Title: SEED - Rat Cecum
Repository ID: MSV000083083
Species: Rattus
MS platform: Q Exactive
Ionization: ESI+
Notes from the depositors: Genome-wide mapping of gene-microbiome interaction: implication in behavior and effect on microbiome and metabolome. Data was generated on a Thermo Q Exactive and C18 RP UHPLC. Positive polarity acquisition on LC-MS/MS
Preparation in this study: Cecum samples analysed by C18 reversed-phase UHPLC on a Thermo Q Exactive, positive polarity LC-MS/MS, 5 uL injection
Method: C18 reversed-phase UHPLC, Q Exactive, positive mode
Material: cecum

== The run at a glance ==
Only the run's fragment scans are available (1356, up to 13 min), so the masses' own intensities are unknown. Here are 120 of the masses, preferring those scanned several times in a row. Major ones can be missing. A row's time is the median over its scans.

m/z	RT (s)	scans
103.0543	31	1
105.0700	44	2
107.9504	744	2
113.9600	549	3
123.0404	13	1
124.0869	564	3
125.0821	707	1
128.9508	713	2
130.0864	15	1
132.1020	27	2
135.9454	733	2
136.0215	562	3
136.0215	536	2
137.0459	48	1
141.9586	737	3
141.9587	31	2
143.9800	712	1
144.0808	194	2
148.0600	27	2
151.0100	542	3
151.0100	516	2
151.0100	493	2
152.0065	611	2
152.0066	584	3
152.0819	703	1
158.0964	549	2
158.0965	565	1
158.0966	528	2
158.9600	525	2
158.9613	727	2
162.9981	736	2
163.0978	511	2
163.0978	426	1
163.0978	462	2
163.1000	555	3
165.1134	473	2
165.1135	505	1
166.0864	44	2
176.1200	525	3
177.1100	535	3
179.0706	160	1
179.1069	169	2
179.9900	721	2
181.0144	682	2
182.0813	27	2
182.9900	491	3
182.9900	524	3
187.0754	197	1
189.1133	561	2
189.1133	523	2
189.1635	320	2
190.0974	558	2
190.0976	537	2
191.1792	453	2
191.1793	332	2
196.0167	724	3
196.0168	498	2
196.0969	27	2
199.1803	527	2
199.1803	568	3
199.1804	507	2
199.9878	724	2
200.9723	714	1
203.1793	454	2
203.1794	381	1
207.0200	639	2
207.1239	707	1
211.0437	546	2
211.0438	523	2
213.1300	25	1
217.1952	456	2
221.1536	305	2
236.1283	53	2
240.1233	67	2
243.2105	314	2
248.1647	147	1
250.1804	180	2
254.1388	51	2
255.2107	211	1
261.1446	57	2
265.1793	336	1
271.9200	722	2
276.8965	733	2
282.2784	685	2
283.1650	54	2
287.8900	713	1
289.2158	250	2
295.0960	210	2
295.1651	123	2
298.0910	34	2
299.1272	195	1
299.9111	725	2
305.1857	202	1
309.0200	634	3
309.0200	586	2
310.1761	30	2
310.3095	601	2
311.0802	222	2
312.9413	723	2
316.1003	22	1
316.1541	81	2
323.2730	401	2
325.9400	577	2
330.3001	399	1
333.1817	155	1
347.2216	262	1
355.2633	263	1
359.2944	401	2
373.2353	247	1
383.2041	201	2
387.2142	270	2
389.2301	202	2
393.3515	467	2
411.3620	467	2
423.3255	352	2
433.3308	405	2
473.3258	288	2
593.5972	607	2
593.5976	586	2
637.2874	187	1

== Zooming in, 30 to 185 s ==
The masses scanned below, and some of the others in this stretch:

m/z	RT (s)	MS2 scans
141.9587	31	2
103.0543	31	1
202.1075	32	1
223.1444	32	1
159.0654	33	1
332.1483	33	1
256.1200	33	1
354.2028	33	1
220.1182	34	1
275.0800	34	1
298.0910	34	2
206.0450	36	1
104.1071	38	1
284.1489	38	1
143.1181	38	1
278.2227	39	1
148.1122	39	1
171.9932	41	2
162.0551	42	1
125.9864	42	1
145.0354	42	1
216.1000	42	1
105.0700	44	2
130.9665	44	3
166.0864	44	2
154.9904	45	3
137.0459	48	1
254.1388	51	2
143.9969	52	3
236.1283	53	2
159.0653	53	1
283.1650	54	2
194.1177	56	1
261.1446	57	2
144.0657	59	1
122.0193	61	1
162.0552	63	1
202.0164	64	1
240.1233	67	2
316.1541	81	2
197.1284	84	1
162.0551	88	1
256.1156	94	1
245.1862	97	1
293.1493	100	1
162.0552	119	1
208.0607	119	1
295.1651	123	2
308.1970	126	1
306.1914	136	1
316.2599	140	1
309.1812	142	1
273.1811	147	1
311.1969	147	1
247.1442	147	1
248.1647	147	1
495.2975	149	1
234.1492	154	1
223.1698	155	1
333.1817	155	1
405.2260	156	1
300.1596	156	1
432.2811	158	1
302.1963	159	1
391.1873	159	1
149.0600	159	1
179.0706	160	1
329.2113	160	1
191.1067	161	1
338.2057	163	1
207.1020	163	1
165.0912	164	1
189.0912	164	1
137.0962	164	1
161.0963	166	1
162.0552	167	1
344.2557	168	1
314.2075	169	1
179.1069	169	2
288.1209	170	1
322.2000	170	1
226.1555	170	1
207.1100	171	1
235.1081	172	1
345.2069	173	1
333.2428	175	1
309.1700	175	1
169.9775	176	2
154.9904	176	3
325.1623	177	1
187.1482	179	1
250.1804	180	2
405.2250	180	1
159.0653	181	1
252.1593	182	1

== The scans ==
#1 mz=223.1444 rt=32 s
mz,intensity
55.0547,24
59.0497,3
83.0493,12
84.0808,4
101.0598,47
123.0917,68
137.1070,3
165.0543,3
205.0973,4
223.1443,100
Best ion formula, uncertain: C12H19N2O2+.
Peak assignments: 55.0547 = C4H7+; 59.0497 = C3H7O+; 83.0493 = C5H7O+; 84.0808 = C5H10N+; 101.0598 = C5H9O2+; 123.0917 = C7H11N2+; 137.1070 = C8H13N2+ (C4H6O2 lost); 223.1443 = C12H19N2O2+ precursor

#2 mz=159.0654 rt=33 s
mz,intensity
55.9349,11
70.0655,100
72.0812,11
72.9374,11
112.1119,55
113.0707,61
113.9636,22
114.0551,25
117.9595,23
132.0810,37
Low-mass fragments fit 114.0551 C5H8NO2+, 113.0707 C5H9N2O+.

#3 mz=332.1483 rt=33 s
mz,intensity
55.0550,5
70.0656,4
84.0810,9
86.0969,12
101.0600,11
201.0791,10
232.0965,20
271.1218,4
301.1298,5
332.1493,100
Best ion formula, uncertain: C18H22NO5+. This scan alone may not settle the call.
Chance of each structure for C18H21NO5 [M+H]+: Undulatine, COc1c2c(cc3c1OCO3)C13CCN(C2)C1CC(OC)C1OC13, p=0.24; something else, p=0.76
Peak assignments: 55.0550 = C4H7+; 70.0656 = C4H8N+; 84.0810 = C5H10N+; 86.0969 = C5H12N+; 101.0600 = C5H9O2+; 201.0791 = C12H11NO2+•; 232.0965 = C13H14NO3+; 301.1298 = C17H19NO4+•; 332.1493 = C18H22NO5+ precursor

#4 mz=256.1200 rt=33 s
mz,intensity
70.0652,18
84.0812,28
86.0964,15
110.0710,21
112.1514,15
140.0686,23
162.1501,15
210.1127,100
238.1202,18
Low-mass fragments fit 110.0710 C5H8N3+, 86.0964 C5H12N+, 84.0812 C5H10N+, 70.0652 C4H8N+.

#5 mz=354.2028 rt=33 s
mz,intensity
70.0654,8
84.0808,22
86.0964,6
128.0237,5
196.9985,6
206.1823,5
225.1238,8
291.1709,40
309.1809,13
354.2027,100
Best ion formula, uncertain: C17H28N3O5+.
Peak assignments: 70.0654 = C4H8N+; 84.0808 = C5H10N+; 86.0964 = C5H12N+; 225.1238 = C11H17N2O3+; 291.1709 = C16H23N2O3+ (CH5NO2 lost); 309.1809 = C16H25N2O4+ (CH3NO lost); 354.2027 = C17H28N3O5+ precursor

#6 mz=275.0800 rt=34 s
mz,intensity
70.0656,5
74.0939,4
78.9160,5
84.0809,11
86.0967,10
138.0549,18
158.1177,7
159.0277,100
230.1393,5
Low-mass fragments fit 158.1177 C8H16NO2+, 138.0549 C7H8NO2+, 86.0967 C5H12N+, 84.0809 C5H10N+.

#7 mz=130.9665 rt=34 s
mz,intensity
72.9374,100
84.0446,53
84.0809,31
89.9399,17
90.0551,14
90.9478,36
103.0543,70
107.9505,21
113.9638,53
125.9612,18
Probably not a sample metabolite as such: iron adduct ion, FeC2H5NO2+.

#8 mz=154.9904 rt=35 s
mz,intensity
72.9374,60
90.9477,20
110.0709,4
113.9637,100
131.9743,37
Likely inorganic or metal-containing ion.

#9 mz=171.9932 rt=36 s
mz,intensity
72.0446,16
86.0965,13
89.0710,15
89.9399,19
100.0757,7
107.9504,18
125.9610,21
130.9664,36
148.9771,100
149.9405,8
Likely inorganic or metal-containing ion.

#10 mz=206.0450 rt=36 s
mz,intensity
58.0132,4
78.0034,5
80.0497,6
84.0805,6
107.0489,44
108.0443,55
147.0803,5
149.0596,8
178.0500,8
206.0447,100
Best ion formula, uncertain: C10H8NO4+.
Chance of each structure for C10H7NO4 [M+H]+: xanthurenic acid, O=C(O)c1cc(O)c2cccc(O)c2n1, p=0.43; something else, p=0.57
Peak assignments: 107.0489 = C7H7O+ (C3HNO3 lost); 108.0443 = C6H6NO+ (C4H2O3 lost); 178.0500 = C9H8NO3+ (CO lost); 206.0447 = C10H8NO4+ precursor

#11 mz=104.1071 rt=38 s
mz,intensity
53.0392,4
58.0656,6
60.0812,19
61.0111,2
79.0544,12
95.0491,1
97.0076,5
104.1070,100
Likely Choline, C[N+](C)(C)CCO (C5H14NO, [M]+).
Chance of each structure for C5H14NO [M]+: Choline, C[N+](C)(C)CCO, p=0.86; something else, p=0.14
Peak assignments: 53.0392 = C4H5+; 58.0656 = C3H8N+ dimethyliminium; 60.0812 = C3H10N+ protonated trimethylamine; 104.1070 = C5H14NO+ precursor

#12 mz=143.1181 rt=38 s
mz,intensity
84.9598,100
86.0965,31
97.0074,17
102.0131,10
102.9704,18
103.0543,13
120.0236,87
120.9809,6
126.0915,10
C7H15N2O+; most likely C7H14N2O as [M+H]+. No structure assigned. Much of the strong signal is not assigned to this ion.

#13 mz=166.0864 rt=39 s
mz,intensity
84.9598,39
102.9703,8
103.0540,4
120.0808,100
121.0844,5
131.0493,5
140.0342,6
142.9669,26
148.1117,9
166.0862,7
Likely Phenylalanine, NC(Cc1ccccc1)C(=O)O (C9H11NO2, [M+H]+).
Chance of each structure for C9H11NO2 [M+H]+: Phenylalanine, NC(Cc1ccccc1)C(=O)O, p=0.85; something else, p=0.15
Peak assignments: 120.0808 = C8H10N+ phenylalanine immonium; 131.0493 = C9H7O+ (H2O + NH3 lost); 166.0862 = C9H12NO2+ precursor

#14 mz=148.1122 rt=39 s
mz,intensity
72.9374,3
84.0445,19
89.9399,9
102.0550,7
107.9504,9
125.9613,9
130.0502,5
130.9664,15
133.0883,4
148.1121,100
Best ion formula, uncertain: C10H14N+. Another ion of the same compound would help confirm this.

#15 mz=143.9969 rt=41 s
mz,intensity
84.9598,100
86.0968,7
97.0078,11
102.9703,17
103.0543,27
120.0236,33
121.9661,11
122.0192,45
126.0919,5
Likely inorganic or metal-containing ion. This scan alone may not settle the call.

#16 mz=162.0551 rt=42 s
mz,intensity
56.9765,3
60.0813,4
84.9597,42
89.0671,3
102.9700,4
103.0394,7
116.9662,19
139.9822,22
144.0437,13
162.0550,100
Likely metal adduct ion.

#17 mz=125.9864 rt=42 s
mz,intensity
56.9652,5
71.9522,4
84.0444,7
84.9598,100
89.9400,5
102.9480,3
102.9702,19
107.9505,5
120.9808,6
Probably not a sample metabolite as such: calcium adduct ion, CaC3H4NO2+.

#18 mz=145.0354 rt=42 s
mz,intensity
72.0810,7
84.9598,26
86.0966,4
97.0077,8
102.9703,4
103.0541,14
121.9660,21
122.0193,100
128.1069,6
Not annotated.

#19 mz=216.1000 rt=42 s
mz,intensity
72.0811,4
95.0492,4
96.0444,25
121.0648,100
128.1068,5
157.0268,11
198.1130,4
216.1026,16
C13H14NO2+; most likely C13H13NO2 as [M+H]+. No structure assigned.
Peak assignments: 95.0492 = C6H7O+; 96.0444 = C5H6NO+; 121.0648 = C8H9O+ (C5H5NO lost); 216.1026 = C13H14NO2+ precursor

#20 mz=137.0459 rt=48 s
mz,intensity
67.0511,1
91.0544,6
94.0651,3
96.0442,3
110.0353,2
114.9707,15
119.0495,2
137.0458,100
Best ion formula, uncertain: C5H5N4O+.

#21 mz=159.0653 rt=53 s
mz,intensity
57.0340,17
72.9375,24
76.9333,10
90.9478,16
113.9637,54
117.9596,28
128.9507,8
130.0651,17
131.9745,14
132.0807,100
Best ion formula, uncertain: C7H11O4+. This spectrum alone may not be enough to confirm it. Much of the strong signal is not assigned to this ion.

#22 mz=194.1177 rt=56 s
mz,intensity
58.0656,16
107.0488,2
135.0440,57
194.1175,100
Tentatively (4-carboxyphenyl)methyl-trimethylazanium, C[N+](C)(C)Cc1ccc(C(=O)O)cc1 (C11H16NO2, [M]+).
Chance of each structure for C11H16NO2 [M]+: (4-carboxyphenyl)methyl-trimethylazanium, C[N+](C)(C)Cc1ccc(C(=O)O)cc1, p=0.58; (3-carboxyphenyl)methyl-trimethylazanium, C[N+](C)(C)Cc1cccc(C(=O)O)c1, p=0.06; something else, p=0.36
Peak assignments: 58.0656 = C3H8N+; 135.0440 = C8H7O2+ (C3H9N lost); 194.1175 = C11H16NO2+ precursor

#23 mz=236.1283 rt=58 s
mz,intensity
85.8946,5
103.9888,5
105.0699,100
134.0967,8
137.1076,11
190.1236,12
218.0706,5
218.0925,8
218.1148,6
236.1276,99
The ion is C13H18NO3+. This scan alone may not settle the call.
Peak assignments: 105.0699 = C8H9+; 134.0967 = C9H12N+; 190.1236 = C12H16NO+ (CH2O2 lost); 236.1276 = C13H18NO3+ precursor

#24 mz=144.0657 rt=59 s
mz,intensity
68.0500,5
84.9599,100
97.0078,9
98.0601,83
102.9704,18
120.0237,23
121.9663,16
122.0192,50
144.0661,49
Mass differences fit CH2O2 to 98.0601. Low-mass fragments fit 98.0601 C5H8NO+.

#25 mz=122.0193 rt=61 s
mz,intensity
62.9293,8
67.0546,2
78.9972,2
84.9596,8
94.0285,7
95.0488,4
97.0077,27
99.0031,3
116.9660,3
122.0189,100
No confident match or formula.

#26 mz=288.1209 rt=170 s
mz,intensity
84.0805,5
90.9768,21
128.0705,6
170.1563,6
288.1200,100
Best ion formula, uncertain: C14H19NNaO4+. This scan alone may not settle the call.

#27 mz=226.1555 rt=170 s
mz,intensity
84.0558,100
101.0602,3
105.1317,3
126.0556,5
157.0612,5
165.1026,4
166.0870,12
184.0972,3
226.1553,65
C11H20N3O2+; most likely C11H19N3O2 as [M+H]+. No structure assigned. This scan alone may not settle the call.
Peak assignments: 84.0558 = C3H6N3+; 126.0556 = C6H8NO2+; 166.0870 = C9H12NO2+ (C2H8N2 lost); 226.1553 = C11H20N3O2+ precursor

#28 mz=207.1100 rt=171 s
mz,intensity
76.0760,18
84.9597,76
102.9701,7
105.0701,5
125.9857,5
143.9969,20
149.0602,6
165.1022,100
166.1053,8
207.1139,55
C11H15N2O2+; most likely C11H14N2O2 as [M+H]+. No structure assigned.
Peak assignments: 76.0760 = C3H10NO+; 105.0701 = C8H9+; 149.0602 = C9H9O2+ (C2H6N2 lost); 165.1022 = C9H13N2O+ (C2H2O lost); 207.1139 = C11H15N2O2+ precursor

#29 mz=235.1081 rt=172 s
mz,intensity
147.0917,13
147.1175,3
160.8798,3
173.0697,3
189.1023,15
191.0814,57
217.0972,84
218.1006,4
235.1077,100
Tentatively 4-(2-hydroxyethyl)-6,7-dimethyl-1H-quinoxaline-2,3-dione, Cc1cc2[nH]c(=O)c(=O)n(CCO)c2cc1C (C12H14N2O3, [M+H]+).
Chance of each structure for C12H14N2O3 [M+H]+: 4-(2-hydroxyethyl)-6,7-dimethyl-1H-quinoxaline-2,3-dione, Cc1cc2[nH]c(=O)c(=O)n(CCO)c2cc1C, p=0.56; something else, p=0.44
Peak assignments: 147.0917 = C9H11N2+ (C3H4O3 lost); 189.1023 = C11H13N2O+ (CH2O2 lost); 191.0814 = C10H11N2O2+ (C2H4O lost); 217.0972 = C12H13N2O2+ (H2O lost); 235.1077 = C12H15N2O3+ precursor

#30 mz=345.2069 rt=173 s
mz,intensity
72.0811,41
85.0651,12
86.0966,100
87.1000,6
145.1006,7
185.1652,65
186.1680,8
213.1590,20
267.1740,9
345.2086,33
Low-mass fragments fit 145.1006 C11H13+, 86.0966 C5H12N+, 85.0651 C5H9O+, 72.0811 C4H10N+.

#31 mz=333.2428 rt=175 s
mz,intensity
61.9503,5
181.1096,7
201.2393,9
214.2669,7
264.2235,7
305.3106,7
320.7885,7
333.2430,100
The ion is C21H33O3+. This scan alone may not settle the call.

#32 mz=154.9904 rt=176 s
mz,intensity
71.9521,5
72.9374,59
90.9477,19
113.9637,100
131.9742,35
Likely inorganic or metal-containing ion.

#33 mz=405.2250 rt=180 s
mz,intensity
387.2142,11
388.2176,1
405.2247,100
C21H34NaO6+; most likely C21H34O6 as [M+Na]+. No structure assigned.
Chance of each structure for C21H34O6 [M+Na]+: Sarcostin, CC(O)C1(O)CCC2(O)C3(O)CC=C4CC(O)CCC4(C)C3CC(O)C12C, p=0.16; CC(O)C1(O)CCC2(O)C3CC=C4CC(O)CCC4(C)C3C(O)C2(O)C1C, p=0.03; something else, p=0.81
Peak assignments: 387.2142 = C21H32NaO5+ (H2O lost); 405.2247 = C21H34NaO6+ precursor

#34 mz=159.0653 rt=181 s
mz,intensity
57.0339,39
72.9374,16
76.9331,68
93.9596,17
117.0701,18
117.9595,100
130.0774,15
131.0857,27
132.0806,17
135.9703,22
Best ion formula, uncertain: C7H11O4+. This scan alone may not settle the call.

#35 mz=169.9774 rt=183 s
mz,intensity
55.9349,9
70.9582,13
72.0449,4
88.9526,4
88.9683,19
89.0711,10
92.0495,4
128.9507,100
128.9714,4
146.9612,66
Likely inorganic or metal-containing ion.

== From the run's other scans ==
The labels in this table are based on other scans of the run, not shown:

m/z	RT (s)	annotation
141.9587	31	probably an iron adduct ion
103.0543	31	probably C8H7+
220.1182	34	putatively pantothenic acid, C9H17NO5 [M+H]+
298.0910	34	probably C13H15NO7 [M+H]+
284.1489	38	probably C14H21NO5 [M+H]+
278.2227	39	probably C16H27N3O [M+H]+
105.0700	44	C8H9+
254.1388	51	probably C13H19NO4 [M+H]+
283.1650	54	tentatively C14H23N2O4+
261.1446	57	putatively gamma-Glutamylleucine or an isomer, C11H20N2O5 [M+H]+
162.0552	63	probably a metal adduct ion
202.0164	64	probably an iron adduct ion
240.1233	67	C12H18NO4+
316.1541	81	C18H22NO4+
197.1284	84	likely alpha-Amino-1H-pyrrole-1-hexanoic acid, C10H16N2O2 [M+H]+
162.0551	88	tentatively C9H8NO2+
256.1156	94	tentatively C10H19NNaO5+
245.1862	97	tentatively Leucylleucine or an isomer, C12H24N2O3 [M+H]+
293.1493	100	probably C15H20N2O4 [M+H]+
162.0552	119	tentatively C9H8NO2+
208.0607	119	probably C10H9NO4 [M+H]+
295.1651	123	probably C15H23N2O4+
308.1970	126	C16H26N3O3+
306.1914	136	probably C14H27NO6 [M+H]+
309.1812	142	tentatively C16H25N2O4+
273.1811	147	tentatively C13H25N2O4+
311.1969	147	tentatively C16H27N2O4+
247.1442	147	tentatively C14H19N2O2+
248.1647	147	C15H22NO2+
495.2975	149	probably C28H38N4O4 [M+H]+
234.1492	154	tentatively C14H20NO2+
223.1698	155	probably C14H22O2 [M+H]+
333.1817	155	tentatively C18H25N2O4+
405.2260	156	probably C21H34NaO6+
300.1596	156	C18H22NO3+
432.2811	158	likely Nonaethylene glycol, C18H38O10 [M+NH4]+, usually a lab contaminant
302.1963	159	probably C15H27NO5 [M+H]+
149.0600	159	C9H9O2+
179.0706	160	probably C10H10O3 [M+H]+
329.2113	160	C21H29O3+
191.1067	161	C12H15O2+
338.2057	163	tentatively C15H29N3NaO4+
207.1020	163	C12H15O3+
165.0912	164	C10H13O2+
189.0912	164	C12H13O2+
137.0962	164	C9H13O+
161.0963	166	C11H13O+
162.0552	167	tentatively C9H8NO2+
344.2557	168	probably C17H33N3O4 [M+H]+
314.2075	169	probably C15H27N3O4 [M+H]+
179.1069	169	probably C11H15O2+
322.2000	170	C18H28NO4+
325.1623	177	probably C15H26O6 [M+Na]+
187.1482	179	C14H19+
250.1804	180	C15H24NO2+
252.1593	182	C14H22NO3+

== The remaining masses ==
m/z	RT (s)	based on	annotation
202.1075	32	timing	probably [M+H-H2O]+ of the molecule that gives 220.1182 (putatively pantothenic acid)
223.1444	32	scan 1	tentatively C12H19N2O2+
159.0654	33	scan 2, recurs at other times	unknown (perhaps background, or a peak's tail)
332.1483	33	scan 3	tentatively C18H22NO5+
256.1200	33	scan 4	unknown
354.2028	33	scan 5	tentatively C17H28N3O5+
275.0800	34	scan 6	unknown
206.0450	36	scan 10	tentatively C10H8NO4+
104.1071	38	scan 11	likely Choline, C5H14NO [M]+
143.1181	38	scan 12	probably C7H14N2O [M+H]+ (the spectrum may be mixed)
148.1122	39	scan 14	tentatively C10H14N+
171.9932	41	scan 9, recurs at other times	probably an inorganic or metal-containing ion (perhaps background, or a peak's tail)
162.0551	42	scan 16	probably a metal adduct ion
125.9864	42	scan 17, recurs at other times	probably a calcium adduct ion (perhaps background, or a peak's tail)
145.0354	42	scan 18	unknown
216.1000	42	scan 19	probably C13H13NO2 [M+H]+
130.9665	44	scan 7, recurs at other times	probably an iron adduct ion (perhaps background, or a peak's tail)
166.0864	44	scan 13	likely Phenylalanine, C9H11NO2 [M+H]+
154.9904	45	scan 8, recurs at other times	probably an inorganic or metal-containing ion (perhaps background, or a peak's tail)
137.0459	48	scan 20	tentatively C5H5N4O+
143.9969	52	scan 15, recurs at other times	probably an inorganic or metal-containing ion (perhaps background, or a peak's tail)
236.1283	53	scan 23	probably C13H18NO3+
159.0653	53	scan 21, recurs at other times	tentatively C7H11O4+ (the spectrum may be mixed) (perhaps background, or a peak's tail)
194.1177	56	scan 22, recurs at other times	tentatively (4-carboxyphenyl)methyl-trimethylazanium, C11H16NO2 [M]+, usually a lab contaminant (perhaps background, or a peak's tail)
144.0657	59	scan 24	unknown
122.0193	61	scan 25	unknown
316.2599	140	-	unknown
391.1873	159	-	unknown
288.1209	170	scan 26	tentatively C14H19NNaO4+
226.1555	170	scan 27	probably C11H19N3O2 [M+H]+
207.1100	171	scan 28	probably C11H14N2O2 [M+H]+
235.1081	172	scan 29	tentatively 4-(2-hydroxyethyl)-6,7-dimethyl-1H-quinoxaline-2,3-dione, C12H14N2O3 [M+H]+
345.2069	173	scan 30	unknown
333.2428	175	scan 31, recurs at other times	probably C21H33O3+ (perhaps background, or a peak's tail)
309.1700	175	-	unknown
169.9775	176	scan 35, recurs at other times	probably an inorganic or metal-containing ion (perhaps background, or a peak's tail)
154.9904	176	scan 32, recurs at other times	probably an inorganic or metal-containing ion (perhaps background, or a peak's tail)
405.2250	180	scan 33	probably C21H34O6 [M+Na]+
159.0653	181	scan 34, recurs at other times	tentatively C7H11O4+ (perhaps background, or a peak's tail)

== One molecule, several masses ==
- At 34 s, 2 masses probably come from one molecule, putatively pantothenic acid (C9H17NO5): 220.1182 [M+H]+ and 202.1075 [M+H-H2O]+.